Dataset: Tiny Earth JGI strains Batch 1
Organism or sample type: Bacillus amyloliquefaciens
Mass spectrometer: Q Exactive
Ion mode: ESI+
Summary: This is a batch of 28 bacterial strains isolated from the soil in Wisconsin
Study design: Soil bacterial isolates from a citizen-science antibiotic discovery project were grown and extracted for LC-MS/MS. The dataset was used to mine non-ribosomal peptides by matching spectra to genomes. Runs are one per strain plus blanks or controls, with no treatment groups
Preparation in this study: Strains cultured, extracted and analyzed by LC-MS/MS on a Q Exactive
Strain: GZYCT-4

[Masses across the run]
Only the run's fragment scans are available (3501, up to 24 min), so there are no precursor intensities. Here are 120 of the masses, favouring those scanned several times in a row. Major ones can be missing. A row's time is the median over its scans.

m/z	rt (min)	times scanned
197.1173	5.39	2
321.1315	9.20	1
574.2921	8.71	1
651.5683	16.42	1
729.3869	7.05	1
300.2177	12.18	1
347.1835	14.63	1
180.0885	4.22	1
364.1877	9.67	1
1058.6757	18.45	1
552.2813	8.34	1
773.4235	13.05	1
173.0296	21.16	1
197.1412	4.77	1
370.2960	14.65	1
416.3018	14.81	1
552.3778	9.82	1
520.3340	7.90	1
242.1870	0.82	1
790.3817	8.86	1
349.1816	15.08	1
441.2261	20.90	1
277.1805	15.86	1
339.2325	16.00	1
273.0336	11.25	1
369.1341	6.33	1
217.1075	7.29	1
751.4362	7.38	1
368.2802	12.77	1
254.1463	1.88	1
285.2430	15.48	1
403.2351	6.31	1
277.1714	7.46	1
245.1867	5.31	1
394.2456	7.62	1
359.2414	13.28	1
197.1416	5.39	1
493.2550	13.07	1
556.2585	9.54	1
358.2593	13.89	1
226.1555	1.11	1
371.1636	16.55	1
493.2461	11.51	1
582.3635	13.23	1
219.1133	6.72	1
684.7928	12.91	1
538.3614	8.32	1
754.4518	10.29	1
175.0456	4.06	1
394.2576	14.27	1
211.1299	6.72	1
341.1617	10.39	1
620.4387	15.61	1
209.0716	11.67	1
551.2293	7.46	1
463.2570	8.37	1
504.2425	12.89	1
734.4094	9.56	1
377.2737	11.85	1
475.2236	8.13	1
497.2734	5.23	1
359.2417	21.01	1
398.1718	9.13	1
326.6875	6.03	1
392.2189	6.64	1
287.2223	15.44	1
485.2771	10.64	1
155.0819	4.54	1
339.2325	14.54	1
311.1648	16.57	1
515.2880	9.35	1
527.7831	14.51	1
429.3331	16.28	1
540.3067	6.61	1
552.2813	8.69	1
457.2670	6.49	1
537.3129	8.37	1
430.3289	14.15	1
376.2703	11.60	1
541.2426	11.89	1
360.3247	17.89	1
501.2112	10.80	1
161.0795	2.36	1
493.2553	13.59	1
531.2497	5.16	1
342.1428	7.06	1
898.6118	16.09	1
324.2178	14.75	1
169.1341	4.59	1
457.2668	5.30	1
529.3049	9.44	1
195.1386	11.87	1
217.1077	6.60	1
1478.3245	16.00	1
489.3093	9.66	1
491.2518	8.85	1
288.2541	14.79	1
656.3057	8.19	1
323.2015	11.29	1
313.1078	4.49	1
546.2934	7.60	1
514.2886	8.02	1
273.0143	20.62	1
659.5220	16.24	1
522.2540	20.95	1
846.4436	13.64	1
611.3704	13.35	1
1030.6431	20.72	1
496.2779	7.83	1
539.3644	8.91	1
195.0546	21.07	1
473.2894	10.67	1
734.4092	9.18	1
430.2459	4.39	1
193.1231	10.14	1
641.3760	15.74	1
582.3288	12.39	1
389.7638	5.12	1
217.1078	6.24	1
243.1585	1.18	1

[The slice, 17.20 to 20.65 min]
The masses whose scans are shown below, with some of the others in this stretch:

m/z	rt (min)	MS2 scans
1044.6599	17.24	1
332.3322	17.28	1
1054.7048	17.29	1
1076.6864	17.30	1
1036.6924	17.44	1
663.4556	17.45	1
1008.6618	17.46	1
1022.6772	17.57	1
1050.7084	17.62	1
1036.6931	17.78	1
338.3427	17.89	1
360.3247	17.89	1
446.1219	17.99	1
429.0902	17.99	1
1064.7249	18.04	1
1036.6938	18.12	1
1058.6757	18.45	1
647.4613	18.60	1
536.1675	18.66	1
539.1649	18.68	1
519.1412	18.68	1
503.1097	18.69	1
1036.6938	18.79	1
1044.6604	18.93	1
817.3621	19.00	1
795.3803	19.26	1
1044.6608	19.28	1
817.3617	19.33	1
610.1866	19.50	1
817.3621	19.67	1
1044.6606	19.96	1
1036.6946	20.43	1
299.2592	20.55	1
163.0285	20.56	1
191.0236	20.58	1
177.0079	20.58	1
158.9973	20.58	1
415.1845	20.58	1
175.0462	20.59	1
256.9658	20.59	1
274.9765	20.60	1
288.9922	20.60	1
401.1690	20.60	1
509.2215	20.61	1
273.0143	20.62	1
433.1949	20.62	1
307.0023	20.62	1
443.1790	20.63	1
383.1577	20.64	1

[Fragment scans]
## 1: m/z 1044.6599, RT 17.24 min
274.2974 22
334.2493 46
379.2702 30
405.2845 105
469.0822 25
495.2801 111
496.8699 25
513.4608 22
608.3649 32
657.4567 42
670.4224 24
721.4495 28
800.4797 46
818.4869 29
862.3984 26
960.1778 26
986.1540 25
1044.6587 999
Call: Ion C52H91N7NaO13+, likely [M+Na]+ of C52H91N7O13; structure open.
Possible structures for C52H91N7O13 [M+Na]+ (probability):
  CCC(C)C1NC(=O)C(CC(C)C)NC(=O)C(CC(=O)O)NC(=O)C(C(C)C)NC(=O)C(CC(C)C)NC(=O)C(CC(C)C)NC(=O)C(CCC(=O)O)NC(=O)CC(CCCCCCCCC(C)C)OC1=O, p=5%
  CCC(C)C1NC(=O)C(CC(C)C)NC(=O)C(CC(=O)O)NC(=O)C(CC(C)C)NC(=O)C(CC(C)C)NC(=O)C(CC(C)C)NC(=O)C(CCC(=O)O)NC(=O)CC(CCCCCCCC(C)C)OC1=O (in silico), p=5%
  [Ile4]Surfactin, CCC(C)C1NC(=O)C(CC(C)C)NC(=O)C(CC(C)C)NC(=O)C(CCC(=O)O)NC(=O)CC(CCCCCCCC(C)C)OC(=O)C(CC(C)C)NC(=O)C(CC(C)C)NC(=O)C(CC(=O)O)NC1=O, p=4%
  [Ile2,4,7]Surfactin, CCC(C)C1NC(=O)C(CC(C)C)NC(=O)C(C(C)CC)NC(=O)C(CCC(=O)O)NC(=O)CC(CCCCCCCC(C)C)OC(=O)C(C(C)CC)NC(=O)C(CC(C)C)NC(=O)C(CC(=O)O)NC1=O, p=4%
  CCC(C)C1NC(=O)C(CC(C)C)NC(=O)C(CC(C)C)NC(=O)C(CCC(=O)O)NC(=O)CC(CCCCCCCC(C)C)OC(=O)C(C(C)CC)NC(=O)C(CC(C)C)NC(=O)C(CC(=O)O)NC1=O (in silico), p=3%
  not listed, p=79%
Peaks:
  274.2974 = C14H36N5+
  670.4224 = C27H61N5NaO12+
  818.4869 = C35H69N7NaO13+
  1044.6587 = C52H91N7NaO13+ precursor

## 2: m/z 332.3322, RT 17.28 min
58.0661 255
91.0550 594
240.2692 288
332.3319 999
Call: [M]+ of C23H42N: Benzyl-dimethyl-tetradecylammonium, CCCCCCCCCCCCCC[N+](C)(C)Cc1ccccc1, or an isomer much like it.
Peaks:
  58.0661 = C3H8N+
  91.0550 = C7H7+
  240.2692 = C16H34N+ loss of C7H8
  332.3319 = C23H42N+ precursor

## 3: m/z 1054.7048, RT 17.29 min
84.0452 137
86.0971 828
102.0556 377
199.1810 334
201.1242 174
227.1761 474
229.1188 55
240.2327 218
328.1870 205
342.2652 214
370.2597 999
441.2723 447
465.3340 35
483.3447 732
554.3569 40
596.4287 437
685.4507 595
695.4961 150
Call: Tentatively CCC(C)CCCCCCCCC(O)CC(=O)NC(CCC(=O)O)C(=O)NC(CC(C)C)C(=O)NC(CC(C)C)C(=O)NC(C(=O)NC(CC(=O)O)C(=O)NC(CC(C)C)C(=O)NC(CC(C)C)C(=O)O)C(C)C or a related isomer (C53H95N7O14, [M+H]+).
Possible structures for C53H95N7O14 [M+H]+ (probability):
  CCC(C)CCCCCCCCC(O)CC(=O)NC(CCC(=O)O)C(=O)NC(CC(C)C)C(=O)NC(CC(C)C)C(=O)NC(C(=O)NC(CC(=O)O)C(=O)NC(CC(C)C)C(=O)NC(CC(C)C)C(=O)O)C(C)C, p=9%
  CC(C)CCCCCCCCCC(O)CC(=O)NC(CCC(=O)O)C(=O)NC(CC(C)C)C(=O)NC(CC(C)C)C(=O)NC(C(=O)NC(CC(=O)O)C(=O)NC(CC(C)C)C(=O)NC(CC(C)C)C(=O)O)C(C)C, p=9%
  Gageostatin B, CCC(C)CC(C)CCCCCC(O)CC(=O)NC(CCC(=O)O)C(=O)NC(CC(C)C)C(=O)NC(CC(C)C)C(=O)NC(C(=O)NC(CC(=O)O)C(=O)NC(CC(C)C)C(=O)NC(CC(C)C)C(=O)O)C(C)C, p=5%
  not listed, p=77%
Peaks:
  84.0452 = C4H6NO+
  86.0971 = C5H12N+
  102.0556 = C4H8NO2+
  199.1810 = C11H23N2O+
  201.1242 = C9H17N2O3+
  227.1761 = C12H23N2O2+
  229.1188 = C10H17N2O4+
  240.2327 = C15H30NO+
  342.2652 = C19H36NO4+
  370.2597 = C20H36NO5+
  596.4287 = C32H58N3O7+

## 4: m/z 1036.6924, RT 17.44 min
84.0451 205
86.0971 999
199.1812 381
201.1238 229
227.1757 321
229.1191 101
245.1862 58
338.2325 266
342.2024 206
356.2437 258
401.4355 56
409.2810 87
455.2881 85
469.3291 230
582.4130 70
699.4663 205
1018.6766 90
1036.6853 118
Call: Tentatively Pumilacidin B, CC(C)CCCCCCCCCC1CC(=O)NC(CCC(=O)O)C(=O)NC(CC(C)C)C(=O)NC(CC(C)C)C(=O)NC(CC(C)C)C(=O)NC(CC(=O)O)C(=O)NC(CC(C)C)C(=O)NC(C(C)C)C(=O)O1 or a related isomer (C53H93N7O13, [M+H]+).
Peaks:
  84.0451 = C4H6NO+
  86.0971 = C5H12N+
  199.1812 = C11H23N2O+
  201.1238 = C9H17N2O3+
  227.1757 = C12H23N2O2+
  229.1191 = C10H17N2O4+
  245.1862 = C12H25N2O3+
  338.2325 = C17H30N4O3+•
  342.2024 = C14H26N6O4+•
  356.2437 = C19H34NO5+
  409.2810 = C20H41O8+
  582.4130 = C31H56N3O7+
  1036.6853 = C53H94N7O13+ precursor

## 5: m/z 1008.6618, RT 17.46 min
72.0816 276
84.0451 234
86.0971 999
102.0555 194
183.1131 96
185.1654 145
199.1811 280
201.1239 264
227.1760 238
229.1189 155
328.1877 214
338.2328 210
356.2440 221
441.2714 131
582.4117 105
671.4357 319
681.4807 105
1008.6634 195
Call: Ion C51H90N7O13+, likely [M+H]+ of C51H89N7O13; structure open.
Possible structures for C51H89N7O13 [M+H]+ (probability):
  CC(C)CCCCCCCCC1CC(=O)NC(CCC(=O)O)C(=O)NC(CC(C)C)C(=O)NC(CC(C)C)C(=O)NC(C(C)C)C(=O)NC(CC(=O)O)C(=O)NC(CC(C)C)C(=O)NC(C(C)C)C(=O)O1, p=27%
  CCCCCCCCCCCC1CC(=O)NC(CCC(=O)O)C(=O)NC(CC(C)C)C(=O)NC(CC(C)C)C(=O)NC(C(C)C)C(=O)NC(CC(=O)O)C(=O)NC(CC(C)C)C(=O)NC(C(C)C)C(=O)O1 (in silico), p=5%
  CCC(C)CCCCCCCC1CC(=O)NC(CCC(=O)O)C(=O)NC(CC(C)C)C(=O)NC(CC(C)C)C(=O)NC(C(C)C)C(=O)NC(CC(=O)O)C(=O)NC(CC(C)C)C(=O)NC(C(C)C)C(=O)O1, p=4%
  not listed, p=64%
Peaks:
  72.0816 = C4H10N+
  84.0451 = C4H6NO+
  86.0971 = C5H12N+
  102.0555 = C4H8NO2+
  183.1131 = C9H15N2O2+
  185.1654 = C10H21N2O+
  199.1811 = C11H23N2O+
  201.1239 = C9H17N2O3+
  227.1760 = C12H23N2O2+
  229.1189 = C10H17N2O4+
  328.1877 = C15H26N3O5+
  338.2328 = C17H30N4O3+•
  356.2440 = C19H34NO5+
  1008.6634 = C51H90N7O13+ precursor

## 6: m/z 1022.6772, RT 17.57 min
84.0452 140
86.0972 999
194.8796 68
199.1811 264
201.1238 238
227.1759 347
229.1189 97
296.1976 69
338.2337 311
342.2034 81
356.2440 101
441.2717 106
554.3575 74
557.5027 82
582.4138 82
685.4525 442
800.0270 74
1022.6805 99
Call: Ion C52H92N7O13+, likely [M+H]+ of C52H91N7O13; structure open. Class: Peptidomimetics.
Peaks:
  84.0452 = C4H6NO+
  86.0972 = C5H12N+
  199.1811 = C11H23N2O+
  201.1238 = C9H17N2O3+
  227.1759 = C12H23N2O2+
  229.1189 = C10H17N2O4+
  296.1976 = C15H26N3O3+
  338.2337 = C19H32NO4+
  342.2034 = C16H28N3O5+
  356.2440 = C19H34NO5+
  1022.6805 = C52H92N7O13+ precursor

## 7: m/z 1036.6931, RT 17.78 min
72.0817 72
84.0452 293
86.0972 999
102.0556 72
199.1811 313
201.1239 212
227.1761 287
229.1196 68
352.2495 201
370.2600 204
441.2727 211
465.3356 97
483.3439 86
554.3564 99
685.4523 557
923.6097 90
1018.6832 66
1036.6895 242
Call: Tentatively CCC(C)CCCCCCCC1CC(=O)NC(CCC(=O)OC)C(=O)NC(CC(C)C)C(=O)NC(CC(C)C)C(=O)NC(C(C)C)C(=O)NC(CC(=O)O)C(=O)NC(CC(C)C)C(=O)NC(CC(C)C)C(=O)O1 or a related isomer (C53H93N7O13, [M+H]+).
Peaks:
  72.0817 = C4H10N+
  84.0452 = C4H6NO+
  86.0972 = C5H12N+
  102.0556 = C4H8NO2+
  199.1811 = C11H23N2O+
  201.1239 = C9H17N2O3+
  227.1761 = C12H23N2O2+
  352.2495 = C20H34NO4+
  370.2600 = C20H36NO5+
  441.2727 = C21H37N4O6+
  465.3356 = C27H41N6O+
  483.3439 = C26H47N2O6+
  923.6097 = C47H83N6O12+
  1018.6832 = C53H92N7O12+ loss of H2O
  1036.6895 = C53H94N7O13+ precursor

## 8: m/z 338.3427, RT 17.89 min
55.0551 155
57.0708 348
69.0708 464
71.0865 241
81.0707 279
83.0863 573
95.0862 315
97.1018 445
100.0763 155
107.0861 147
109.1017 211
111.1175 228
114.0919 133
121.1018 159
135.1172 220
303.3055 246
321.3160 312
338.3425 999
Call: Ion C22H44NO+, likely [M+H]+ of C22H43NO; structure open. Class: Fatty Acyls.
Peaks:
  55.0551 = C4H7+
  57.0708 = C4H9+
  69.0708 = C5H9+
  71.0865 = C5H11+
  81.0707 = C6H9+
  83.0863 = C6H11+
  95.0862 = C7H11+
  97.1018 = C7H13+
  100.0763 = C5H10NO+
  107.0861 = C8H11+
  109.1017 = C8H13+
  111.1175 = C8H15+
  114.0919 = C6H12NO+
  121.1018 = C9H13+
  135.1172 = C10H15+
  303.3055 = C22H39+ loss of H2O + NH3
  321.3160 = C22H41O+ loss of NH3
  338.3425 = C22H44NO+ precursor

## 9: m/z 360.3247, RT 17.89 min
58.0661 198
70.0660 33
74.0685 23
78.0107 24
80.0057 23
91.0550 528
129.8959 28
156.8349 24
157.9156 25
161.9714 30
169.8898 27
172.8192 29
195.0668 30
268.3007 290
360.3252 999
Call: Comes out with scan 8, and together they fit one molecule, C22H43NO, as [M+H]+ there and [M+Na]+ here. Tentatively the lipid FA 22:1 amide (C22H43NO, [M+Na]+). Another ion of the same compound would help confirm this.
Peaks:
  58.0661 = C3H8N+
  70.0660 = C4H8N+
  91.0550 = C7H7+
  268.3007 = C18H38N+ loss of C4H5NaO
  360.3252 = C22H43NNaO+ precursor

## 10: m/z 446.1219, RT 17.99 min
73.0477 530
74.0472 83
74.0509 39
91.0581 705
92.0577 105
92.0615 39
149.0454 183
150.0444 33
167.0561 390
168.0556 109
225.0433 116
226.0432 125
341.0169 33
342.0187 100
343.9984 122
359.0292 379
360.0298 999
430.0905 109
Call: Reads as siloxane background ion.

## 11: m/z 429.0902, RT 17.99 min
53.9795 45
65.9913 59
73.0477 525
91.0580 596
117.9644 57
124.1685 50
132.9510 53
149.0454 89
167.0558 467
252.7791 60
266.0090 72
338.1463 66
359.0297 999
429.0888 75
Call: Reads as siloxane background ion.

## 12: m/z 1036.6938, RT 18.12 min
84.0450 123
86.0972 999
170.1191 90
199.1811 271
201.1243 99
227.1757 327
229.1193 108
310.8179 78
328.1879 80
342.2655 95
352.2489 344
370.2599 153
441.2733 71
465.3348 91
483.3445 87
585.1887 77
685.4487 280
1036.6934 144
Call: Ion C53H94N7O13+, likely [M+H]+ of C53H93N7O13; structure open. Class: Peptidomimetics.
Peaks:
  84.0450 = C4H6NO+
  86.0972 = C5H12N+
  170.1191 = C9H16NO2+
  199.1811 = C11H23N2O+
  201.1243 = C9H17N2O3+
  227.1757 = C12H23N2O2+
  229.1193 = C10H17N2O4+
  328.1879 = C15H26N3O5+
  342.2655 = C19H36NO4+
  352.2489 = C20H34NO4+
  370.2599 = C20H36NO5+
  441.2733 = C21H37N4O6+
  483.3445 = C26H47N2O6+
  1036.6934 = C53H94N7O13+ precursor

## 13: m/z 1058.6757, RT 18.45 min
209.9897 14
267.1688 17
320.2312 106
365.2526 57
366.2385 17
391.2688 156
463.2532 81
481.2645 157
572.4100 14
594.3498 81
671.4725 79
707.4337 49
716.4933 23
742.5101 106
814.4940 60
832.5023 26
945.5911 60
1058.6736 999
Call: Ion C53H93N7NaO13+, likely [M+Na]+ of C53H93N7O13; structure open.
Peaks:
  267.1688 = C12H24N2NaO3+
  365.2526 = C14H33N6O5+
  832.5023 = C36H71N7NaO13+
  945.5911 = C47H82N6NaO12+
  1058.6736 = C53H93N7NaO13+ precursor

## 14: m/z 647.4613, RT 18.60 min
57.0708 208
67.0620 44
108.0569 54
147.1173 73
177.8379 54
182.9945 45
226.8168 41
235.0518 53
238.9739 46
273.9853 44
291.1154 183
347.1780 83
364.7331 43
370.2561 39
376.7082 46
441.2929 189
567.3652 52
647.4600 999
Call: Ion C42H64O3P+, likely [M+H]+ of C42H63O3P; structure open. A better scan would help confirm this.
Peaks:
  57.0708 = C4H9+
  147.1173 = C11H15+
  235.0518 = C12H12O3P+
  291.1154 = C16H20O3P+
  347.1780 = C20H28O3P+
  647.4600 = C42H64O3P+ precursor

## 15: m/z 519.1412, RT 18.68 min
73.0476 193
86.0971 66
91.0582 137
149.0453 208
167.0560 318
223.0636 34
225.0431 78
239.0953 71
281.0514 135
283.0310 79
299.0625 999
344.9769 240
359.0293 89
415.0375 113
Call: Fragments with one fitting formula: 149.0453 C5H9O5+, 86.0971 C5H12N+.

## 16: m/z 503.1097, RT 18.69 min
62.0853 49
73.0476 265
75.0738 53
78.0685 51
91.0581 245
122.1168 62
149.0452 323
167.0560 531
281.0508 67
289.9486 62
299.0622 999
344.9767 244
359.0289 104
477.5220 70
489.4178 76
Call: Reads as siloxane background ion.

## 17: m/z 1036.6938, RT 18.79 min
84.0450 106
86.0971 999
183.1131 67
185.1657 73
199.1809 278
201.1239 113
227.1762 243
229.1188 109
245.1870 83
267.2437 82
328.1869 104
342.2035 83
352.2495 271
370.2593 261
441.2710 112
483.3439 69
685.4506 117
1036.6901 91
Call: Ion C53H94N7O13+, likely [M+H]+ of C53H93N7O13; structure open. Class: Peptidomimetics.
Peaks:
  84.0450 = C4H6NO+
  86.0971 = C5H12N+
  183.1131 = C9H15N2O2+
  185.1657 = C10H21N2O+
  199.1809 = C11H23N2O+
  201.1239 = C9H17N2O3+
  227.1762 = C12H23N2O2+
  229.1188 = C10H17N2O4+
  245.1870 = C12H25N2O3+
  267.2437 = C16H31N2O+
  328.1869 = C13H24N6O4+•
  342.2035 = C16H28N3O5+
  352.2495 = C20H34NO4+
  370.2593 = C20H36NO5+
  441.2710 = C20H41O10+
  483.3439 = C26H47N2O6+
  1036.6901 = C53H94N7O13+ precursor

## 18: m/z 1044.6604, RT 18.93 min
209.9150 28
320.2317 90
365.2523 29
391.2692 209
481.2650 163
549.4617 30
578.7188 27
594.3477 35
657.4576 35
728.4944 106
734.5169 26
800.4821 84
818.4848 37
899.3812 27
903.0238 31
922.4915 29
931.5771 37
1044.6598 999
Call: [M+Na]+ of C52H91N7O13; probably Surfactin B, CC(C)CCCCCCCCC1CC(=O)NC(CCC(=O)O)C(=O)NC(CC(C)C)C(=O)NC(CC(C)C)C(=O)NC(C(C)C)C(=O)NC(CC(=O)O)C(=O)NC(CC(C)C)C(=O)NC(CC(C)C)C(=O)O1 or a near isomer.
Possible structures for C52H91N7O13 [M+Na]+ (probability):
  Surfactin B, CC(C)CCCCCCCCC1CC(=O)NC(CCC(=O)O)C(=O)NC(CC(C)C)C(=O)NC(CC(C)C)C(=O)NC(C(C)C)C(=O)NC(CC(=O)O)C(=O)NC(CC(C)C)C(=O)NC(CC(C)C)C(=O)O1, p=20%
  CCC(C)CCCCCCCC1CC(=O)NC(CCC(=O)O)C(=O)NC(CC(C)C)C(=O)NC(CC(C)C)C(=O)NC(C(C)C)C(=O)NC(CC(=O)O)C(=O)NC(CC(C)C)C(=O)NC(CC(C)C)C(=O)O1, p=4%
  not listed, p=76%
Peaks:
  320.2317 = C16H31N3NaO2+
  365.2523 = C14H33N6O5+
  391.2692 = C19H36N4NaO3+
  1044.6598 = C52H91N7NaO13+ precursor

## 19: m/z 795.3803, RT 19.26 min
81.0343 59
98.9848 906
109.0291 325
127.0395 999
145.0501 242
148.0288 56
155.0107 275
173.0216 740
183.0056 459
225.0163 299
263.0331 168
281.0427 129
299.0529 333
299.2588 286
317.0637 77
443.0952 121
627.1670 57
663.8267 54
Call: Tentative composition C33H64O19P+.
Peaks:
  81.0343 = C5H5O+
  98.9848 = H4O4P+
  109.0291 = C6H5O2+
  127.0395 = C6H7O3+
  145.0501 = C6H9O4+
  155.0107 = C3H8O5P+
  173.0216 = C3H10O6P+
  183.0056 = C4H8O6P+
  225.0163 = C6H10O7P+
  263.0331 = C9H12O7P+
  281.0427 = C9H14O8P+
  299.0529 = C9H16O9P+
  299.2588 = C18H35O3+
  317.0637 = C9H18O10P+

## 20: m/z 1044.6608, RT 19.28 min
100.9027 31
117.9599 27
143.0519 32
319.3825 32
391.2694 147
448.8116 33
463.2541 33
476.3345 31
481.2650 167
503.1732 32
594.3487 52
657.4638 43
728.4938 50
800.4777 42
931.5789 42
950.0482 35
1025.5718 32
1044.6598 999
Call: [M+Na]+ of C52H91N7O13; probably Surfactin B, CC(C)CCCCCCCCC1CC(=O)NC(CCC(=O)O)C(=O)NC(CC(C)C)C(=O)NC(CC(C)C)C(=O)NC(C(C)C)C(=O)NC(CC(=O)O)C(=O)NC(CC(C)C)C(=O)NC(CC(C)C)C(=O)O1 or a near isomer. Class: Peptidomimetics.
Possible structures for C52H91N7O13 [M+Na]+ (probability):
  Surfactin B, CC(C)CCCCCCCCC1CC(=O)NC(CCC(=O)O)C(=O)NC(CC(C)C)C(=O)NC(CC(C)C)C(=O)NC(C(C)C)C(=O)NC(CC(=O)O)C(=O)NC(CC(C)C)C(=O)NC(CC(C)C)C(=O)O1, p=25%
  Surfactin, CCCCCCCCCCCC1CC(=O)NC(CCC(=O)O)C(=O)NC(CC(C)C)C(=O)NC(CC(C)C)C(=O)NC(C(C)C)C(=O)NC(CC(=O)O)C(=O)NC(CC(C)C)C(=O)NC(CC(C)C)C(=O)O1, p=10%
  COC(=O)CC1NC(=O)C(C(C)C)NC(=O)C(CC(C)C)NC(=O)C(CC(C)C)NC(=O)C(CCC(=O)O)NC(=O)CC(CCCCCCCCC(C)C)OC(=O)C(C(C)C)NC(=O)C(CC(C)C)NC1=O, p=5%
  not listed, p=60%
Peaks:
  657.4638 = C40H62N2NaO4+
  1044.6598 = C52H91N7NaO13+ precursor

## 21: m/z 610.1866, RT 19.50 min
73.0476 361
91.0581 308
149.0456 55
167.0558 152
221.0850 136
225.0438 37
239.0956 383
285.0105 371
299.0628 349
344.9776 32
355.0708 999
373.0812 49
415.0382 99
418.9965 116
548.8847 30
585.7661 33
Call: Reads as siloxane background ion.

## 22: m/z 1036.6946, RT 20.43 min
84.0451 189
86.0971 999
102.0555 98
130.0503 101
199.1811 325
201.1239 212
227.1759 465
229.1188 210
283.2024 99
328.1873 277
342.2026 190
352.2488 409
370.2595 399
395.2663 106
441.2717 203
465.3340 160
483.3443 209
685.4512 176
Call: Ion C53H94N7O13+, likely [M+H]+ of C53H93N7O13; structure open.
Peaks:
  84.0451 = C4H6NO+
  86.0971 = C5H12N+
  102.0555 = C4H8NO2+
  130.0503 = C5H8NO3+
  199.1811 = C11H23N2O+
  201.1239 = C9H17N2O3+
  227.1759 = C12H23N2O2+
  229.1188 = C10H17N2O4+
  283.2024 = C15H27N2O3+
  328.1873 = C15H26N3O5+
  342.2026 = C14H26N6O4+•
  352.2488 = C20H34NO4+
  370.2595 = C20H36NO5+
  465.3340 = C26H45N2O5+
  483.3443 = C26H47N2O6+

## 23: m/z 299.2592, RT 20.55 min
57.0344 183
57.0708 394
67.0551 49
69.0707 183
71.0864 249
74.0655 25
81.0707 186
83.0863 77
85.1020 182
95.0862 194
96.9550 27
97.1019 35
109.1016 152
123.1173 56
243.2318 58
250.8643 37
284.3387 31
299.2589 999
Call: Likely the lipid MG 15:0 (C18H36O4, [M+H-H2O]+).
Peaks:
  57.0344 = C3H5O+
  57.0708 = C4H9+
  67.0551 = C5H7+
  69.0707 = C5H9+
  71.0864 = C5H11+
  81.0707 = C6H9+
  83.0863 = C6H11+
  85.1020 = C6H13+
  95.0862 = C7H11+
  97.1019 = C7H13+
  109.1016 = C8H13+
  123.1173 = C9H15+
  299.2589 = C18H35O3+ precursor

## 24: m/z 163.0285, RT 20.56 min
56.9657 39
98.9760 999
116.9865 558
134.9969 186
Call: Reads as inorganic or metal-containing ion.

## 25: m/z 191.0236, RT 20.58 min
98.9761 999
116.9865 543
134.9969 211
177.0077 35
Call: Likely calcium adduct ion: CaC5H11O5+.

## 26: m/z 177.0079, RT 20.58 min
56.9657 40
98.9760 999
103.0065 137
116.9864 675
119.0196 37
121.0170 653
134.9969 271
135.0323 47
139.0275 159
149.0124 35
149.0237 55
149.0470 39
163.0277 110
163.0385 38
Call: Likely calcium adduct ion: CaC5H8NO2Na+.

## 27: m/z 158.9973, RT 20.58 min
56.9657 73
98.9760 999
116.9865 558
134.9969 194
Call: Reads as inorganic or metal-containing ion.

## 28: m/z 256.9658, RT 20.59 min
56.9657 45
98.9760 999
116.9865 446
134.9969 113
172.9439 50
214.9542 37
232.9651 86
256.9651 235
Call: Reads as inorganic or metal-containing ion.

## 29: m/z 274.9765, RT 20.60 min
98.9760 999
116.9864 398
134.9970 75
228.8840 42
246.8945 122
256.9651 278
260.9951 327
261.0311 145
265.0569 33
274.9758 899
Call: Reads as inorganic or metal-containing ion.

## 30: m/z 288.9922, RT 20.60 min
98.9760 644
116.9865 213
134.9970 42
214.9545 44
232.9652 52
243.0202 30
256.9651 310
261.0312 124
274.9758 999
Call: Reads as inorganic or metal-containing ion.

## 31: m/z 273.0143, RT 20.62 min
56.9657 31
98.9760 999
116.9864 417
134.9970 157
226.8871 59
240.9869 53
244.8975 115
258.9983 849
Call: Reads as inorganic or metal-containing ion.

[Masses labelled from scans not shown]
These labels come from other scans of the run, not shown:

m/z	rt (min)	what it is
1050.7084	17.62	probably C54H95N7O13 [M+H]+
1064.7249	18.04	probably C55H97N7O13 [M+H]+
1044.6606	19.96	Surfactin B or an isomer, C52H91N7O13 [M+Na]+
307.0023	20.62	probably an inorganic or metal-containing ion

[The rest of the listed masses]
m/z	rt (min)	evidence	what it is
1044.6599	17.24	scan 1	probably C52H91N7O13 [M+Na]+
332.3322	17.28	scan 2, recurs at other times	Benzyl-dimethyl-tetradecylammonium or an isomer, C23H42N [M]+, usually a lab contaminant (perhaps background, or a peak's tail)
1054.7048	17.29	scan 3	tentatively CCC(C)CCCCCCCCC(O)CC(=O)NC(CCC(=O)O)C(=O)NC(CC(C)C)C(=O)NC(CC(C)C)C(=O)NC(C(=O)NC(CC(=O)O)C(=O)NC(CC(C)C)C(=O)NC(CC(C)C)C(=O)O)C(C)C or an isomer, C53H95N7O14 [M+H]+
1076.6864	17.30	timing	probably [M+Na]+ of the molecule that gives 1054.7048 (C53H95N7O14)
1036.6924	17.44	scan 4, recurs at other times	tentatively Pumilacidin B or an isomer, C53H93N7O13 [M+H]+ (perhaps background, or a peak's tail)
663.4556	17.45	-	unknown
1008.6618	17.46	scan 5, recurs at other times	probably C51H89N7O13 [M+H]+ (perhaps background, or a peak's tail)
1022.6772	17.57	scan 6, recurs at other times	probably C52H91N7O13 [M+H]+ (perhaps background, or a peak's tail)
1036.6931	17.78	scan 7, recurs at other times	tentatively CCC(C)CCCCCCCC1CC(=O)NC(CCC(=O)OC)C(=O)NC(CC(C)C)C(=O)NC(CC(C)C)C(=O)NC(C(C)C)C(=O)NC(CC(=O)O)C(=O)NC(CC(C)C)C(=O)NC(CC(C)C)C(=O)O1 or an isomer, C53H93N7O13 [M+H]+ (perhaps background, or a peak's tail)
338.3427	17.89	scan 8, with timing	probably [M+H]+ of the molecule that gives 360.3247 (tentatively FA 22:1 amide), usually a lab contaminant
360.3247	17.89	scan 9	tentatively FA 22:1 amide, C22H43NO [M+Na]+, usually a lab contaminant
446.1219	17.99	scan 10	probably a siloxane background ion
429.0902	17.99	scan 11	probably a siloxane background ion
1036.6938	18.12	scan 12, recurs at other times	probably C53H93N7O13 [M+H]+ (perhaps background, or a peak's tail)
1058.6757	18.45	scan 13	probably C53H93N7O13 [M+Na]+
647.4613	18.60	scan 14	probably C42H63O3P [M+H]+
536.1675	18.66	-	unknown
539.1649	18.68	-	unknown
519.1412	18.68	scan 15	unknown
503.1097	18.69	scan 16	probably a siloxane background ion
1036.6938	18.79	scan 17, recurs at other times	probably C53H93N7O13 [M+H]+ (perhaps background, or a peak's tail)
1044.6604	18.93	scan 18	likely Surfactin B or an isomer, C52H91N7O13 [M+Na]+
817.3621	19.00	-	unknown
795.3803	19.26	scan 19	tentatively C33H64O19P+
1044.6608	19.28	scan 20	likely Surfactin B or an isomer, C52H91N7O13 [M+Na]+
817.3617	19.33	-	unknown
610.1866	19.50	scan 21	probably a siloxane background ion
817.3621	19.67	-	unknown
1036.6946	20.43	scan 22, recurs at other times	probably C53H93N7O13 [M+H]+ (perhaps background, or a peak's tail)
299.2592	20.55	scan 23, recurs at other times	likely MG 15:0, C18H36O4 [M+H-H2O]+ (perhaps background, or a peak's tail)
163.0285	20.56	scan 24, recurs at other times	probably an inorganic or metal-containing ion (perhaps background, or a peak's tail)
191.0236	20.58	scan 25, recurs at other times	probably a calcium adduct ion (perhaps background, or a peak's tail)
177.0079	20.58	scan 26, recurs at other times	probably a calcium adduct ion (perhaps background, or a peak's tail)
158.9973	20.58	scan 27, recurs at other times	probably an inorganic or metal-containing ion (perhaps background, or a peak's tail)
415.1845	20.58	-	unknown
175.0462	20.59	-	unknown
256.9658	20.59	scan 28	probably an inorganic or metal-containing ion
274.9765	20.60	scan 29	probably an inorganic or metal-containing ion
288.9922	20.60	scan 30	probably an inorganic or metal-containing ion
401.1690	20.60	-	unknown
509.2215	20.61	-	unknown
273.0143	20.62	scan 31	probably an inorganic or metal-containing ion
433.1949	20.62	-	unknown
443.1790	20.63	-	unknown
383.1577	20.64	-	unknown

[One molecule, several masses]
- At 17.29 min, 2 masses probably come from one molecule, tentatively CCC(C)CCCCCCCCC(O)CC(=O)NC(CCC(=O)O)C(=O)NC(CC(C)C)C(=O)NC(CC(C)C)C(=O)NC(C(=O)NC(CC(=O)O)C(=O)NC(CC(C)C)C(=O)NC(CC(C)C)C(=O)O)C(C)C or an isomer (C53H95N7O14): 1054.7048 [M+H]+ and 1076.6864 [M+Na]+.
- At 17.89 min, 2 masses probably come from one molecule, tentatively FA 22:1 amide (C22H43NO), usually a lab contaminant: 360.3247 [M+Na]+ and 338.3427 [M+H]+.